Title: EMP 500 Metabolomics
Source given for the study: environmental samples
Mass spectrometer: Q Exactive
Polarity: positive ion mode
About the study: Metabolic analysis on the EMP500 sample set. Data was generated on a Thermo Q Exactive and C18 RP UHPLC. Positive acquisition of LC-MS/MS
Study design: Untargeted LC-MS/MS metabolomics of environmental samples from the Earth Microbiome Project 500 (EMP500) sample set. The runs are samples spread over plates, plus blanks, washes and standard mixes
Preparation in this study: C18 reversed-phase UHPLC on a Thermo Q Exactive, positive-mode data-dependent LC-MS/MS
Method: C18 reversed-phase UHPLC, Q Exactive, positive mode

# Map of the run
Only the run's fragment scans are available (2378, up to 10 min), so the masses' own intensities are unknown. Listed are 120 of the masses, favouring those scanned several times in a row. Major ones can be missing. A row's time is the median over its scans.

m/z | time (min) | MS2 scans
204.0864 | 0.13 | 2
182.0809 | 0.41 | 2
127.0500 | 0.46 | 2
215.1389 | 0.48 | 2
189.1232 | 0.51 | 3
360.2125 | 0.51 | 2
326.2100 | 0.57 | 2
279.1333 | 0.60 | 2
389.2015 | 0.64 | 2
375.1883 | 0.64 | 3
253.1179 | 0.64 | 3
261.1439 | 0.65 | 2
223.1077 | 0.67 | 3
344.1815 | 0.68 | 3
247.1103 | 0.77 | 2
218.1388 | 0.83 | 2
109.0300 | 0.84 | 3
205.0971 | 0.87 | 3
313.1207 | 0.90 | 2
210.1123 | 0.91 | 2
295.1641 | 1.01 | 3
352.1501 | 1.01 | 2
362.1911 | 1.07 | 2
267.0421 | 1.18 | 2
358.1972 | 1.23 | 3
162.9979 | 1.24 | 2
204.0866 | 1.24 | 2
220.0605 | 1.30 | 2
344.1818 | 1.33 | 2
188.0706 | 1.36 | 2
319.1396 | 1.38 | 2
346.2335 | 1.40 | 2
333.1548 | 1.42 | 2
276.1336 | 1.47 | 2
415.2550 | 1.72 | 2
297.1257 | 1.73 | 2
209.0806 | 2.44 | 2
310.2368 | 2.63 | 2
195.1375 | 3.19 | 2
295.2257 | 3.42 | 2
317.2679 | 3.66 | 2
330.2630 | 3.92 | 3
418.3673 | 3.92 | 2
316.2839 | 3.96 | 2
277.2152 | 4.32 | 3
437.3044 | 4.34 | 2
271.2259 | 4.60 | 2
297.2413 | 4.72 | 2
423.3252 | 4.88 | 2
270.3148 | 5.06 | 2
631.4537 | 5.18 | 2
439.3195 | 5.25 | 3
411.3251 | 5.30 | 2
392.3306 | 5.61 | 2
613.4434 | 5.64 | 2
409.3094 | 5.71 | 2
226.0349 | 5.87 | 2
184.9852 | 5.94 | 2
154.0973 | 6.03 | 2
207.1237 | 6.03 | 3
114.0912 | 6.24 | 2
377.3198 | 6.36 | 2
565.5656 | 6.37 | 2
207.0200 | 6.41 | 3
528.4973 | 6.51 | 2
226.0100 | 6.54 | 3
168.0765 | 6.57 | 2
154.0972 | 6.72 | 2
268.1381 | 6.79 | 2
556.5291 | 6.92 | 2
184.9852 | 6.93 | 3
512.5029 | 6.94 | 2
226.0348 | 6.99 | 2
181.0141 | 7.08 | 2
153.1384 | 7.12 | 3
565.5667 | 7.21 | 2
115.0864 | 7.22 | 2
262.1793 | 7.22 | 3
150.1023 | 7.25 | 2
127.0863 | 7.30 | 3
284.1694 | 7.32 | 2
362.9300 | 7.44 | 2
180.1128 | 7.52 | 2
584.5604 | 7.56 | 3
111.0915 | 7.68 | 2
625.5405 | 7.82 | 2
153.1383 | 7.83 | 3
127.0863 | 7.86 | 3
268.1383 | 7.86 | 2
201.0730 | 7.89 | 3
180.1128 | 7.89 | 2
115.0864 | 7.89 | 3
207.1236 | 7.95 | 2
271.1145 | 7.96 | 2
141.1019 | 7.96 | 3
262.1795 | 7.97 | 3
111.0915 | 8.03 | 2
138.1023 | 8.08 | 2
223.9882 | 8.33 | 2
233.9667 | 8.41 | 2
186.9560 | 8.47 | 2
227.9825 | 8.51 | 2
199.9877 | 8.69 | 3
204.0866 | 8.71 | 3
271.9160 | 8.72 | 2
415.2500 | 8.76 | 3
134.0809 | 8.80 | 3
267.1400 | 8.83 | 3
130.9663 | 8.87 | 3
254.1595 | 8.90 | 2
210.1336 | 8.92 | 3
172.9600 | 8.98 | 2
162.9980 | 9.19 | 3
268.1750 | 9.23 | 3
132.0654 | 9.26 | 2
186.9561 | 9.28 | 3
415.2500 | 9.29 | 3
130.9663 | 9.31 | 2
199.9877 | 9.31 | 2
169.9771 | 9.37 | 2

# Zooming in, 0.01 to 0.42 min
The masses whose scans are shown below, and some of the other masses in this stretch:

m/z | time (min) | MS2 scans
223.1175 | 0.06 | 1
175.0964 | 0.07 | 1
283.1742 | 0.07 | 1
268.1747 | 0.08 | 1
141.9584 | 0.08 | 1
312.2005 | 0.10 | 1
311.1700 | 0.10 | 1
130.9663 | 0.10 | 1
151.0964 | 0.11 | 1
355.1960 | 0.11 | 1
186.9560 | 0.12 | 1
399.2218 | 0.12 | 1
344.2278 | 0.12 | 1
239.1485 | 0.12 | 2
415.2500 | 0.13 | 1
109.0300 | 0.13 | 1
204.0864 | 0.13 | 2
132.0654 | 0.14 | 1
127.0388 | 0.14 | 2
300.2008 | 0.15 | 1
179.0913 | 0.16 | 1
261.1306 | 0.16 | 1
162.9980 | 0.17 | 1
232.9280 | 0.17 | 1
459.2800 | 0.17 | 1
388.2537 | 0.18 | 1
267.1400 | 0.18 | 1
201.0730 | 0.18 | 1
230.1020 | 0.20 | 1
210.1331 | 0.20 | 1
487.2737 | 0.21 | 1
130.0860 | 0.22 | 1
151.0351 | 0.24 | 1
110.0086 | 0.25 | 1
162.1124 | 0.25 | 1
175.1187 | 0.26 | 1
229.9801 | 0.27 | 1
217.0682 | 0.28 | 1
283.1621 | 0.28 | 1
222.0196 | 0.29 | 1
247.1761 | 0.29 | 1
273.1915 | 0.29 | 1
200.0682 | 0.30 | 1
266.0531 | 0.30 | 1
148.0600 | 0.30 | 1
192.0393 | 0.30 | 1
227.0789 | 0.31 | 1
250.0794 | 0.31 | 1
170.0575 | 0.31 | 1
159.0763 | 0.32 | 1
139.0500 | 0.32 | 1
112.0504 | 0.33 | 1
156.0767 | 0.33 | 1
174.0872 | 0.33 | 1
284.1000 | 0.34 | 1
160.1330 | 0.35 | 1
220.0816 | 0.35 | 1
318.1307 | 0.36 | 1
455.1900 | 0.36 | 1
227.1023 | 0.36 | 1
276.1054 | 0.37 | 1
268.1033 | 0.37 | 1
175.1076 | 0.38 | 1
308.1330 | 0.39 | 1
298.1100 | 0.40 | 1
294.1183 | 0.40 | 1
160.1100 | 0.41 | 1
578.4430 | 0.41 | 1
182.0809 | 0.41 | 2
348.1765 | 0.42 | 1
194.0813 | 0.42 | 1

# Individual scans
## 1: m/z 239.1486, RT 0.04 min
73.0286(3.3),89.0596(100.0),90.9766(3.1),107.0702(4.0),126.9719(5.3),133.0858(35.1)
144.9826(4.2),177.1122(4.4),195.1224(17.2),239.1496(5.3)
The ion is C10H23O6+. (p = 1.00). Likely class: Organooxygen compounds. May be an in-source fragment.
Annotated peaks:
m/z 239.1496 C10H23O6+ precursor
m/z 195.1224 C8H19O5+ loss of C2H4O
m/z 177.1122 C8H17O4+ loss of C2H6O2
m/z 133.0858 C6H13O3+
m/z 107.0702 C4H11O3+
m/z 89.0596 C4H9O2+

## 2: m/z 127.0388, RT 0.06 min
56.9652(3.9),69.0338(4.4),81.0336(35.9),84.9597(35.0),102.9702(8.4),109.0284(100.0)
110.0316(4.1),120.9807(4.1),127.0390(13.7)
The ion is C6H7O3+. (p = 1.00).
Annotated peaks:
m/z 127.0390 C6H7O3+ precursor
m/z 109.0284 C6H5O2+ loss of H2O
m/z 81.0336 C5H5O+ loss of CH2O2
m/z 69.0338 C4H5O+ loss of C2H2O2

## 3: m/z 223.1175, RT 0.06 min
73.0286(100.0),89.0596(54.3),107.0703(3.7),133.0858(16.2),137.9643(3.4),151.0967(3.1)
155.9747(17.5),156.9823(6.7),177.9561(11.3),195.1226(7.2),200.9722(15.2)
Ion C9H19O6+, likely [M+H]+ of C9H18O6; structure open. (p = 0.92). Likely class: Carboxylic acids and derivatives.
Possible structures for C9H18O6 [M+H]+ (probability):
2-[2-[2-(2-hydroxyethoxy)ethoxy]ethoxy]ethyl formate, O=COCCOCCOCCOCCO, p=0.62
other, p=0.38
Annotated peaks:
m/z 195.1226 C8H19O5+ loss of CO
m/z 133.0858 C6H13O3+ loss of C3H6O3
m/z 89.0596 C4H9O2+
m/z 73.0286 C3H5O2+

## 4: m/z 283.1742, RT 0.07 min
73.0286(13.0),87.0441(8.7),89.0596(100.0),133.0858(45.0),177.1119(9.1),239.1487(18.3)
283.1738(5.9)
[M+H]+ of Hexaethylene glycol (C12H26O7); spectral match. OCCOCCOCCOCCOCCOCCO. (Organic oxygen compounds > Organooxygen compounds).
Annotated peaks:
m/z 283.1738 C12H27O7+ precursor
m/z 239.1487 C10H23O6+ loss of C2H4O
m/z 177.1119 C8H17O4+
m/z 133.0858 C6H13O3+
m/z 89.0596 C4H9O2+
m/z 87.0441 C4H7O2+

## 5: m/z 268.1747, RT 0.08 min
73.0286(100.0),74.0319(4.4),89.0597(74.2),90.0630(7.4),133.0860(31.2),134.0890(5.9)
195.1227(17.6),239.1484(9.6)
Ion C11H26NO6+, likely [M+NH4]+ of C11H22O6; structure open. (p = 0.99).
Possible structures for C11H22O6 [M+NH4]+ (probability):
CCOCCOCCOCCOCCOC=O (in silico), p=0.10
3-[2-[2-[2-(2-hydroxyethoxy)ethoxy]ethoxy]ethoxy]propanal, O=CCCOCCOCCOCCOCCO, p=0.09
2-[2-[2-[2-(oxiran-2-ylmethoxy)ethoxy]ethoxy]ethoxy]ethanol, OCCOCCOCCOCCOCC1CO1, p=0.04
other, p=0.77
Annotated peaks:
m/z 239.1484 C10H23O6+ loss of CH3N
m/z 195.1227 C8H19O5+ loss of C3H7NO
m/z 133.0860 C6H13O3+
m/z 89.0597 C4H9O2+
m/z 73.0286 C3H5O2+

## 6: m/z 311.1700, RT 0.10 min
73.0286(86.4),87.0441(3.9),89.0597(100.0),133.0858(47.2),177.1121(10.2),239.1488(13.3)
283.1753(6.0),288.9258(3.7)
Ion C13H27O8+, likely [M+H]+ of C13H26O8; structure open. (p = 0.98). Likely class: Carboxylic acids and derivatives.
Possible structures for C13H26O8 [M+H]+ (probability):
O=COCCOCCOCCOCCOCCOCCO, p=0.58
O=C(O)CCOCCOCCOCCOCCOCCO, p=0.03
other, p=0.39
Annotated peaks:
m/z 283.1753 C12H27O7+ loss of CO
m/z 239.1488 C10H23O6+ loss of C3H4O2
m/z 177.1121 C8H17O4+
m/z 133.0858 C6H13O3+
m/z 89.0597 C4H9O2+
m/z 73.0286 C3H5O2+

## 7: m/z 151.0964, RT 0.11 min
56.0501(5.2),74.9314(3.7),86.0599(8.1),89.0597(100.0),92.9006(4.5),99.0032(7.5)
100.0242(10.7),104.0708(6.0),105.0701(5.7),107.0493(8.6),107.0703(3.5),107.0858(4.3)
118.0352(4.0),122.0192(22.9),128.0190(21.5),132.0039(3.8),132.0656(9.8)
Ion C6H15O4+, likely [M+H]+ of C6H14O4; structure open. (p = 0.96).
Possible structures for C6H14O4 [M+H]+ (probability):
Triethylene glycol, OCCOCCOCCO, p=0.56
other, p=0.44
Annotated peaks:
m/z 89.0597 C4H9O2+ loss of C2H6O2

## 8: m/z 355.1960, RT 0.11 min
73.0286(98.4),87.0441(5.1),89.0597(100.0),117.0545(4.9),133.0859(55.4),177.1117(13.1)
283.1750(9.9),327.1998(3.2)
Ion C15H31O9+, likely [M+H]+ of C15H30O9; structure open. (p = 0.98). Likely class: Carboxylic acids and derivatives.
Possible structures for C15H30O9 [M+H]+ (probability):
O=COCCOCCOCCOCCOCCOCCOCCO (in silico), p=0.22
other, p=0.78
Annotated peaks:
m/z 283.1750 C12H27O7+ loss of C3H4O2
m/z 177.1117 C8H17O4+
m/z 133.0859 C6H13O3+
m/z 117.0545 C5H9O3+
m/z 89.0597 C4H9O2+
m/z 87.0441 C4H7O2+
m/z 73.0286 C3H5O2+

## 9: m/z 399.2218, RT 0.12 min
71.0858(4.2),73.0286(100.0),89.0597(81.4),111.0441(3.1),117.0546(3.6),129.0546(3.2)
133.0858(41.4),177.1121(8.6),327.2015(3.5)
Ion C17H35O10+, likely [M+H]+ of C17H34O10; structure open. (p = 0.93).
Possible structures for C17H34O10 [M+H]+ (probability):
O=COCCOCCOCCOCCOCCOCCOCCOCCO (in silico), p=0.17
O=C(O)CCOCCOCCOCCOCCOCCOCCOCCO, p=0.15
other, p=0.68
Annotated peaks:
m/z 177.1121 C8H17O4+
m/z 133.0858 C6H13O3+
m/z 89.0597 C4H9O2+
m/z 73.0286 C3H5O2+
m/z 71.0858 C5H11+

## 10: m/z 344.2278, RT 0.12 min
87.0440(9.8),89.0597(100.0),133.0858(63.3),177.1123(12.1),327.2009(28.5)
[M+NH4]+ of C14H30O8: heptaethylene glycol, OCCOCCOCCOCCOCCOCCOCCO. (p = 0.96). Likely class: Organooxygen compounds.
Possible structures for C14H30O8 [M+NH4]+ (probability):
heptaethylene glycol, OCCOCCOCCOCCOCCOCCOCCO, p=0.96
other, p=0.04
Annotated peaks:
m/z 327.2009 C14H31O8+ loss of NH3
m/z 177.1123 C8H17O4+
m/z 133.0858 C6H13O3+
m/z 89.0597 C4H9O2+
m/z 87.0440 C4H7O2+

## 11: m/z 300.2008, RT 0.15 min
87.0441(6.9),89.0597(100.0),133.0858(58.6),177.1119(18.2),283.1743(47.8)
[M+NH4]+ of C12H26O7: Hexaethylene glycol, OCCOCCOCCOCCOCCOCCO. (p = 0.94). Likely class: Organooxygen compounds.
Possible structures for C12H26O7 [M+NH4]+ (probability):
Hexaethylene glycol, OCCOCCOCCOCCOCCOCCO, p=0.94
other, p=0.06
Annotated peaks:
m/z 283.1743 C12H27O7+ loss of NH3
m/z 133.0858 C6H13O3+
m/z 89.0597 C4H9O2+
m/z 87.0441 C4H7O2+

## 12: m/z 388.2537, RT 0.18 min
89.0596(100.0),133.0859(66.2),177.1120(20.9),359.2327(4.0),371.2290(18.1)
[M+NH4]+ of C16H34O9: Octaethylene glycol, OCCOCCOCCOCCOCCOCCOCCOCCO. (p = 0.90). Likely class: Organooxygen compounds.
Possible structures for C16H34O9 [M+NH4]+ (probability):
Octaethylene glycol, OCCOCCOCCOCCOCCOCCOCCOCCO, p=0.90
other, p=0.10
Annotated peaks:
m/z 371.2290 C16H35O9+ loss of NH3
m/z 177.1120 C8H17O4+
m/z 133.0859 C6H13O3+
m/z 89.0596 C4H9O2+

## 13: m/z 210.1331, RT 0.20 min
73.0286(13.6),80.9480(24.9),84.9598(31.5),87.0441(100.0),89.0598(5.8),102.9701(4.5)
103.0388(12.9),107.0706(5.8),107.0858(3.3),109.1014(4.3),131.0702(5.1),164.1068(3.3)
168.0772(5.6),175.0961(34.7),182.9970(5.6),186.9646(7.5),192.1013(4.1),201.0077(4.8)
Ion C8H20NO5+, likely [M+NH4]+ of C8H16O5; structure open. (p = 0.98).
Possible structures for C8H16O5 [M+NH4]+ (probability):
2-[2-[2-(2-hydroxyethoxy)ethoxy]ethoxy]acetaldehyde, O=CCOCCOCCOCCO, p=0.09
2-(2-hydroxyethoxy)ethyl 4-hydroxybutanoate, O=C(CCCO)OCCOCCO, p=0.09
other, p=0.82
Annotated peaks:
m/z 175.0961 C8H15O4+ loss of H2O + NH3
m/z 131.0702 C6H11O3+
m/z 107.0706 C4H11O3+
m/z 103.0388 C4H7O3+
m/z 89.0598 C4H9O2+
m/z 87.0441 C4H7O2+
m/z 73.0286 C3H5O2+

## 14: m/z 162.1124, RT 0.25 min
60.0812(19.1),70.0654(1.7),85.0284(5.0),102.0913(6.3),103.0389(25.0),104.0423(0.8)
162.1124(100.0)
The ion is C7H16NO3+. (p = 1.00).
Annotated peaks:
m/z 162.1124 C7H16NO3+ precursor
m/z 103.0389 C4H7O3+ loss of C3H9N
m/z 102.0913 C5H12NO+ loss of C2H4O2
m/z 85.0284 C4H5O2+
m/z 70.0654 C4H8N+ loss of C3H8O3
m/z 60.0812 C3H10N+

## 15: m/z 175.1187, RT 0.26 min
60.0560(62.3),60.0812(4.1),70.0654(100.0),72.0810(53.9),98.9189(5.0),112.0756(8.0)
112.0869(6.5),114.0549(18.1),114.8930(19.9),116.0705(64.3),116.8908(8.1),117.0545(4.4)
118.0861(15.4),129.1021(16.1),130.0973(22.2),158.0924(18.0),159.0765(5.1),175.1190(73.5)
Formula C6H14N4O2, ion [M+H]+. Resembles Arginine (N=C(N)NCCCC(N)C(=O)O) but not peak for peak; possibly an isomer. Compound class: Organic acids and derivatives > Carboxylic acids and derivatives.
Annotated peaks:
m/z 175.1190 C6H15N4O2+ precursor
m/z 158.0924 C6H12N3O2+ loss of NH3
m/z 130.0973 C5H12N3O+ loss of CH3NO
m/z 116.0705 C5H10NO2+ loss of CH5N3
m/z 112.0869 C5H10N3+ loss of CH5NO2
m/z 72.0810 C4H10N+
m/z 70.0654 C4H8N+

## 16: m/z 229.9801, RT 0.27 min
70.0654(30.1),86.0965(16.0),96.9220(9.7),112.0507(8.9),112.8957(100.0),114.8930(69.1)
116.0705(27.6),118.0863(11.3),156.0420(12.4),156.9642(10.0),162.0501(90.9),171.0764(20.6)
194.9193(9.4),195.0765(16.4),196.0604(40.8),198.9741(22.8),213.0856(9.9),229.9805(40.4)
Unassigned.

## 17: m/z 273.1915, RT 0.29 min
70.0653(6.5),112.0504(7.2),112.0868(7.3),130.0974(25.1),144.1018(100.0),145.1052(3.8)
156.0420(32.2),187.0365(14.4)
Tentative composition C12H25N4O3+. (p = 0.51).
Annotated peaks:
m/z 144.1018 C7H14NO2+
m/z 130.0974 C5H12N3O+
m/z 112.0868 C5H10N3+
m/z 112.0504 C4H6N3O+
m/z 70.0653 C4H8N+

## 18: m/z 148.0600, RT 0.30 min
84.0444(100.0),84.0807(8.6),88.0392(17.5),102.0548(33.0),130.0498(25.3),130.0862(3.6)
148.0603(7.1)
[M+H]+ of glutamic acid (C5H9NO4); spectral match. NC(CCC(=O)O)C(=O)O. (Carboxylic acids and derivatives).
Annotated peaks:
m/z 148.0603 C5H10NO4+ precursor
m/z 130.0498 C5H8NO3+ loss of H2O
m/z 102.0548 C4H8NO2+ loss of CH2O2
m/z 84.0444 C4H6NO+ loss of CH2O2 + H2O

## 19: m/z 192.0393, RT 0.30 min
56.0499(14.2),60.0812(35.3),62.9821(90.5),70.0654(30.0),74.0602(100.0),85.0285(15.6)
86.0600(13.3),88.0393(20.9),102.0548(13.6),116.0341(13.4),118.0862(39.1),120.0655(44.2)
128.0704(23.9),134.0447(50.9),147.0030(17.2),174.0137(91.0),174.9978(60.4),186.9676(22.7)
Tentative composition C4H12NNaO4P+. This ion alone may not settle the call.

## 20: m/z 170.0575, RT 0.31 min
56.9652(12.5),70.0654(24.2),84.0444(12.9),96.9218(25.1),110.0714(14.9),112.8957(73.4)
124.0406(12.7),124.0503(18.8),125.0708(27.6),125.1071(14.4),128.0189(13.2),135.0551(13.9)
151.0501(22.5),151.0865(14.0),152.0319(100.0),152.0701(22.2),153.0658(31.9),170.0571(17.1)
The ion is C4H13NO4P+. This scan alone may not settle the call. Some main peaks are unassigned, so the spectrum may be mixed.

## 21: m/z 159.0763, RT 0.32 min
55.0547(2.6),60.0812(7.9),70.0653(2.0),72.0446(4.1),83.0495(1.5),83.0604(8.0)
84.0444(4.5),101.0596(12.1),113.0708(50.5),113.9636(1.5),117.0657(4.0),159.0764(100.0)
Level 3: C6H10N2O3 | [M+H]+ | 5-hydroxyectoine or isomer | CC1=NC(C(=O)O)C(O)CN1. Belongs to Carboxylic acids and derivatives.
Annotated peaks:
m/z 159.0764 C6H11N2O3+ precursor
m/z 117.0657 C4H9N2O2+ loss of C2H2O
m/z 113.0708 C5H9N2O+ loss of CH2O2
m/z 84.0444 C4H6NO+ loss of C2H5NO2
m/z 83.0604 C4H7N2+ loss of C2H4O3
m/z 72.0446 C3H6NO+ loss of C3H5NO2

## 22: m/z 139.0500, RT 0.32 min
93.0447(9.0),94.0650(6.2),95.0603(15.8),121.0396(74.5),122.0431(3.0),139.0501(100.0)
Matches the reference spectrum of Urocanic acid. Formula C6H6N2O2, ion [M+H]+, structure O=C(O)C=Cc1cnc[nH]1. Belongs to Organoheterocyclic compounds > Azoles.
Annotated peaks:
m/z 139.0501 C6H7N2O2+ precursor
m/z 121.0396 C6H5N2O+ loss of H2O
m/z 95.0603 C5H7N2+ loss of CO2
m/z 93.0447 C5H5N2+ loss of CH2O2

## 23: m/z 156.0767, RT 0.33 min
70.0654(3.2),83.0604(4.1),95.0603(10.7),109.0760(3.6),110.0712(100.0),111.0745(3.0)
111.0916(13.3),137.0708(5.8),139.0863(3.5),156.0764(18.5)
Tentative: histidine (C6H9N3O2, [M+H]+), NC(Cc1cnc[nH]1)C(=O)O, or a close isomer. (Carboxylic acids and derivatives).
Annotated peaks:
m/z 156.0764 C6H10N3O2+ precursor
m/z 110.0712 C5H8N3+ loss of CH2O2
m/z 95.0603 C5H7N2+ loss of CH3NO2
m/z 83.0604 C4H7N2+ loss of C2H3NO2

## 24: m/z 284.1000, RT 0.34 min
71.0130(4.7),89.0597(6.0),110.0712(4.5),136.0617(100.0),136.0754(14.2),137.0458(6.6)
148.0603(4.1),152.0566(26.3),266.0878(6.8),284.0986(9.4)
The ion is C10H14N5O5+. (p = 0.99).
Annotated peaks:
m/z 284.0986 C10H14N5O5+ precursor
m/z 266.0878 C10H12N5O4+ loss of H2O
m/z 152.0566 C5H6N5O+
m/z 148.0603 C5H10NO4+
m/z 137.0458 C5H5N4O+
m/z 136.0754 C8H10NO+
m/z 136.0617 C5H6N5+
m/z 110.0712 C5H8N3+
m/z 89.0597 C4H9O2+
m/z 71.0130 C3H3O2+

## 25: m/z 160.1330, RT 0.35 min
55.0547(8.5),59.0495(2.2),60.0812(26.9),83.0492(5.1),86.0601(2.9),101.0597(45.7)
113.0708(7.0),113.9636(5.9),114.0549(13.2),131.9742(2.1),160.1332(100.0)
The ion is C8H18NO2+. (p = 1.00).
Annotated peaks:
m/z 160.1332 C8H18NO2+ precursor
m/z 101.0597 C5H9O2+ loss of C3H9N
m/z 86.0601 C4H8NO+ loss of C4H10O
m/z 83.0492 C5H7O+
m/z 60.0812 C3H10N+
m/z 59.0495 C3H7O+
m/z 55.0547 C4H7+

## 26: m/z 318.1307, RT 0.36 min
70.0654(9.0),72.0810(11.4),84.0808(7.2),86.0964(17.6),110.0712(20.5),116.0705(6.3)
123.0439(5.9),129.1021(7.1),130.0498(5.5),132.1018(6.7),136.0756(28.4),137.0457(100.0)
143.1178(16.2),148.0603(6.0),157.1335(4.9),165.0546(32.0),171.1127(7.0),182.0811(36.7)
Fragments with one fitting formula: 130.0498 C5H8NO3+, 116.0705 C5H10NO2+, 86.0964 C5H12N+, 84.0808 C5H10N+, 72.0810 C4H10N+, 70.0654 C4H8N+.

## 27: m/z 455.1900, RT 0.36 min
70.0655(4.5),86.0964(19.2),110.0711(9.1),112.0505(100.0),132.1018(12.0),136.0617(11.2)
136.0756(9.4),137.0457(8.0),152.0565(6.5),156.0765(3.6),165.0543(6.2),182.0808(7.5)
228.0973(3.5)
The ion is C18H27N6O8+. (p = 1.00).
Annotated peaks:
m/z 182.0808 C9H12NO3+
m/z 165.0543 C9H9O3+
m/z 152.0565 C5H6N5O+
m/z 137.0457 C5H5N4O+
m/z 136.0756 C8H10NO+
m/z 136.0617 C5H6N5+
m/z 132.1018 C6H14NO2+
m/z 112.0505 C4H6N3O+
m/z 110.0711 C5H8N3+
m/z 86.0964 C5H12N+
m/z 70.0655 C4H8N+

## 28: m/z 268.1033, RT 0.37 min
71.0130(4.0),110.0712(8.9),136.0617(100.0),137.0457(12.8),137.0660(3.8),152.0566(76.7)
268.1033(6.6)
Ion C10H14N5O4+, likely [M+H]+ of C10H13N5O4; structure open. (p = 0.97). Likely class: Purine nucleosides.
Possible structures for C10H13N5O4 [M+H]+ (probability):
2'-Deoxyguanosine, N=c1nc(O)c2ncn(C3CC(O)C(CO)O3)c2[nH]1, p=0.14
other, p=0.86
Annotated peaks:
m/z 268.1033 C10H14N5O4+ precursor
m/z 152.0566 C5H6N5O+
m/z 137.0457 C5H5N4O+
m/z 136.0617 C5H6N5+
m/z 110.0712 C5H8N3+
m/z 71.0130 C3H3O2+

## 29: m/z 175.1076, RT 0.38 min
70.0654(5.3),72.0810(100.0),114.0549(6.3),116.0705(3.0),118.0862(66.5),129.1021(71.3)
C7H14N2O3, seen as [M+H]+. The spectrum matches Gly-Val, CC(C)C(NC(=O)CN)C(=O)O (MSI level 2). Compound class: Organic acids and derivatives > Carboxylic acids and derivatives.
Annotated peaks:
m/z 129.1021 C6H13N2O+ loss of CH2O2
m/z 118.0862 C5H12NO2+ loss of C2H3NO
m/z 116.0705 C5H10NO2+ loss of C2H5NO
m/z 114.0549 C5H8NO2+ loss of C2H7NO
m/z 72.0810 C4H10N+ valine immonium
m/z 70.0654 C4H8N+

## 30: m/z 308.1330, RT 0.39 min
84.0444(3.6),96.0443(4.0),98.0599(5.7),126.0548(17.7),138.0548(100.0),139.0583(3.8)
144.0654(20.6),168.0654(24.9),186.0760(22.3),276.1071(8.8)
Ion C12H22NO8+, likely [M+H]+ of C12H21NO8; structure open. (p = 0.99). Likely class: Organooxygen compounds.
Possible structures for C12H21NO8 [M+H]+ (probability):
COC1OC(CO)C(O)C(OC(C)C(=O)O)C1NC(C)=O, p=0.47
other, p=0.53
Annotated peaks:
m/z 276.1071 C11H18NO7+ loss of CH4O
m/z 186.0760 C8H12NO4+
m/z 168.0654 C8H10NO3+
m/z 144.0654 C6H10NO3+
m/z 138.0548 C7H8NO2+
m/z 126.0548 C6H8NO2+
m/z 98.0599 C5H8NO+

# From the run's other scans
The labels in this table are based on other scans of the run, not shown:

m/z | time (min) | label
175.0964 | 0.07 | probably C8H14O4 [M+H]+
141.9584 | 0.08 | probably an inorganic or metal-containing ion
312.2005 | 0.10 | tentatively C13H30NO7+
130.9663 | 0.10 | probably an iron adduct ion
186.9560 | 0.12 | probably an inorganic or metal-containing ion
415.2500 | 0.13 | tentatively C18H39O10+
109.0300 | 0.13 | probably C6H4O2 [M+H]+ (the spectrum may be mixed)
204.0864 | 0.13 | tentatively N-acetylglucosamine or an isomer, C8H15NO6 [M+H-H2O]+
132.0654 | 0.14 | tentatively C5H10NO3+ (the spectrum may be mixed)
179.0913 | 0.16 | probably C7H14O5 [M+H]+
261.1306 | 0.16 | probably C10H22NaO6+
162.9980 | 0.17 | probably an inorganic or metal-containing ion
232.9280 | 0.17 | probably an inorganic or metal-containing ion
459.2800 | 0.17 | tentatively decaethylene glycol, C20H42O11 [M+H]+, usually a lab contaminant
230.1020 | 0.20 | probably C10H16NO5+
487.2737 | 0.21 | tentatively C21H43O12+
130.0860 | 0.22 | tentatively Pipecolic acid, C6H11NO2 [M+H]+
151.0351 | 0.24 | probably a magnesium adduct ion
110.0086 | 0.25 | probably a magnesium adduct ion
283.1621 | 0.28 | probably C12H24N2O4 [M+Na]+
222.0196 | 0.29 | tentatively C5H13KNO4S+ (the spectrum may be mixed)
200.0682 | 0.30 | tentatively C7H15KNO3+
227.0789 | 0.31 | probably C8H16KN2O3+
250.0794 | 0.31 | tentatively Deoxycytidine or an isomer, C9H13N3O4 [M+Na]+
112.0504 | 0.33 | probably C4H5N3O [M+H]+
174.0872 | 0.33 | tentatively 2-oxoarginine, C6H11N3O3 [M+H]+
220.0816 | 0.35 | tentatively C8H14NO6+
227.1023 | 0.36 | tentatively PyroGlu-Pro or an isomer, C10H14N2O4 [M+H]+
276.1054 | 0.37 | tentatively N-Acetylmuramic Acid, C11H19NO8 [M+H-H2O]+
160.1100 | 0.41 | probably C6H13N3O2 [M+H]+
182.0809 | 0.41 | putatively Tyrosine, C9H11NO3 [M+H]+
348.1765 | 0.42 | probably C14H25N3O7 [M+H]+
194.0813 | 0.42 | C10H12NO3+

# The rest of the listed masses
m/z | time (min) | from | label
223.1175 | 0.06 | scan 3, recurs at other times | probably C9H18O6 [M+H]+ (perhaps background, or a peak's tail)
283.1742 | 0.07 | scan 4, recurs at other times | putatively Hexaethylene glycol, C12H26O7 [M+H]+, usually a lab contaminant (perhaps background, or a peak's tail)
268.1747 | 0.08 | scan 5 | probably C11H22O6 [M+NH4]+
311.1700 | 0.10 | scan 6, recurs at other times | probably C13H26O8 [M+H]+ (perhaps background, or a peak's tail)
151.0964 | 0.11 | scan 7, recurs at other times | probably C6H14O4 [M+H]+ (perhaps background, or a peak's tail)
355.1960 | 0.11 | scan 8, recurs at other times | probably C15H30O9 [M+H]+ (perhaps background, or a peak's tail)
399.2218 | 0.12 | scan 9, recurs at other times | probably C17H34O10 [M+H]+ (perhaps background, or a peak's tail)
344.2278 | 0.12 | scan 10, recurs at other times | heptaethylene glycol, C14H30O8 [M+NH4]+, usually a lab contaminant (perhaps background, or a peak's tail)
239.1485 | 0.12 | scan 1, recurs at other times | C10H23O6+ (perhaps background, or a peak's tail)
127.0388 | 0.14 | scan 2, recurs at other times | C6H7O3+ (perhaps background, or a peak's tail)
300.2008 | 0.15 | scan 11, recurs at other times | Hexaethylene glycol, C12H26O7 [M+NH4]+, usually a lab contaminant (perhaps background, or a peak's tail)
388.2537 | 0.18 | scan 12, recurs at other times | Octaethylene glycol, C16H34O9 [M+NH4]+, usually a lab contaminant (perhaps background, or a peak's tail)
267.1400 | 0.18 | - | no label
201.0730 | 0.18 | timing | probably [M+Na]+ of the molecule that gives 179.0913 (C7H14O5)
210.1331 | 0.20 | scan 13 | probably C8H16O5 [M+NH4]+
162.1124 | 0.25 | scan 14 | C7H16NO3+
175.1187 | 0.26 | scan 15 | tentatively Arginine or an isomer, C6H14N4O2 [M+H]+
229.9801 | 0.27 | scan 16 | no label
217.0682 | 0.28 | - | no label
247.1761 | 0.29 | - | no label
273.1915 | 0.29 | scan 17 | tentatively C12H25N4O3+
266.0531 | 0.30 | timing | probably [M+K]+ of the molecule that gives 250.0794 (tentatively Deoxycytidine or an isomer)
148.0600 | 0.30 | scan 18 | putatively glutamic acid, C5H9NO4 [M+H]+
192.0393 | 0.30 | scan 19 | tentatively C4H12NNaO4P+
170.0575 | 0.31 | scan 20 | probably C4H13NO4P+ (the spectrum may be mixed)
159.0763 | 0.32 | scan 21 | tentatively 5-hydroxyectoine or an isomer, C6H10N2O3 [M+H]+
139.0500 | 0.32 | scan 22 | putatively Urocanic acid, C6H6N2O2 [M+H]+
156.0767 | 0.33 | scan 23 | tentatively histidine or an isomer, C6H9N3O2 [M+H]+
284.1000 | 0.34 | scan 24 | C10H14N5O5+
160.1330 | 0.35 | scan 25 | C8H18NO2+
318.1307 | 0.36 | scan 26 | no label
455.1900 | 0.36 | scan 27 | C18H27N6O8+
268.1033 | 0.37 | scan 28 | probably C10H13N5O4 [M+H]+
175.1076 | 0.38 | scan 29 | putatively Gly-Val, C7H14N2O3 [M+H]+
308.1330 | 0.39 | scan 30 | probably C12H21NO8 [M+H]+
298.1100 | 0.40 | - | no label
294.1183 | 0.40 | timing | probably [M+H]+ of the molecule that gives 276.1054 (tentatively N-Acetylmuramic Acid)
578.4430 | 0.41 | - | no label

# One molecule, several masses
- At 0.16 min, 2 masses probably come from one molecule, C7H14O5: 179.0913 [M+H]+ and 201.0730 [M+Na]+.
- At 0.31 min, 2 masses probably come from one molecule, tentatively Deoxycytidine or an isomer (C9H13N3O4): 250.0794 [M+Na]+ and 266.0531 [M+K]+.
- At 0.37 min, 2 masses probably come from one molecule, tentatively N-Acetylmuramic Acid (C11H19NO8): 276.1054 [M+H-H2O]+ and 294.1183 [M+H]+.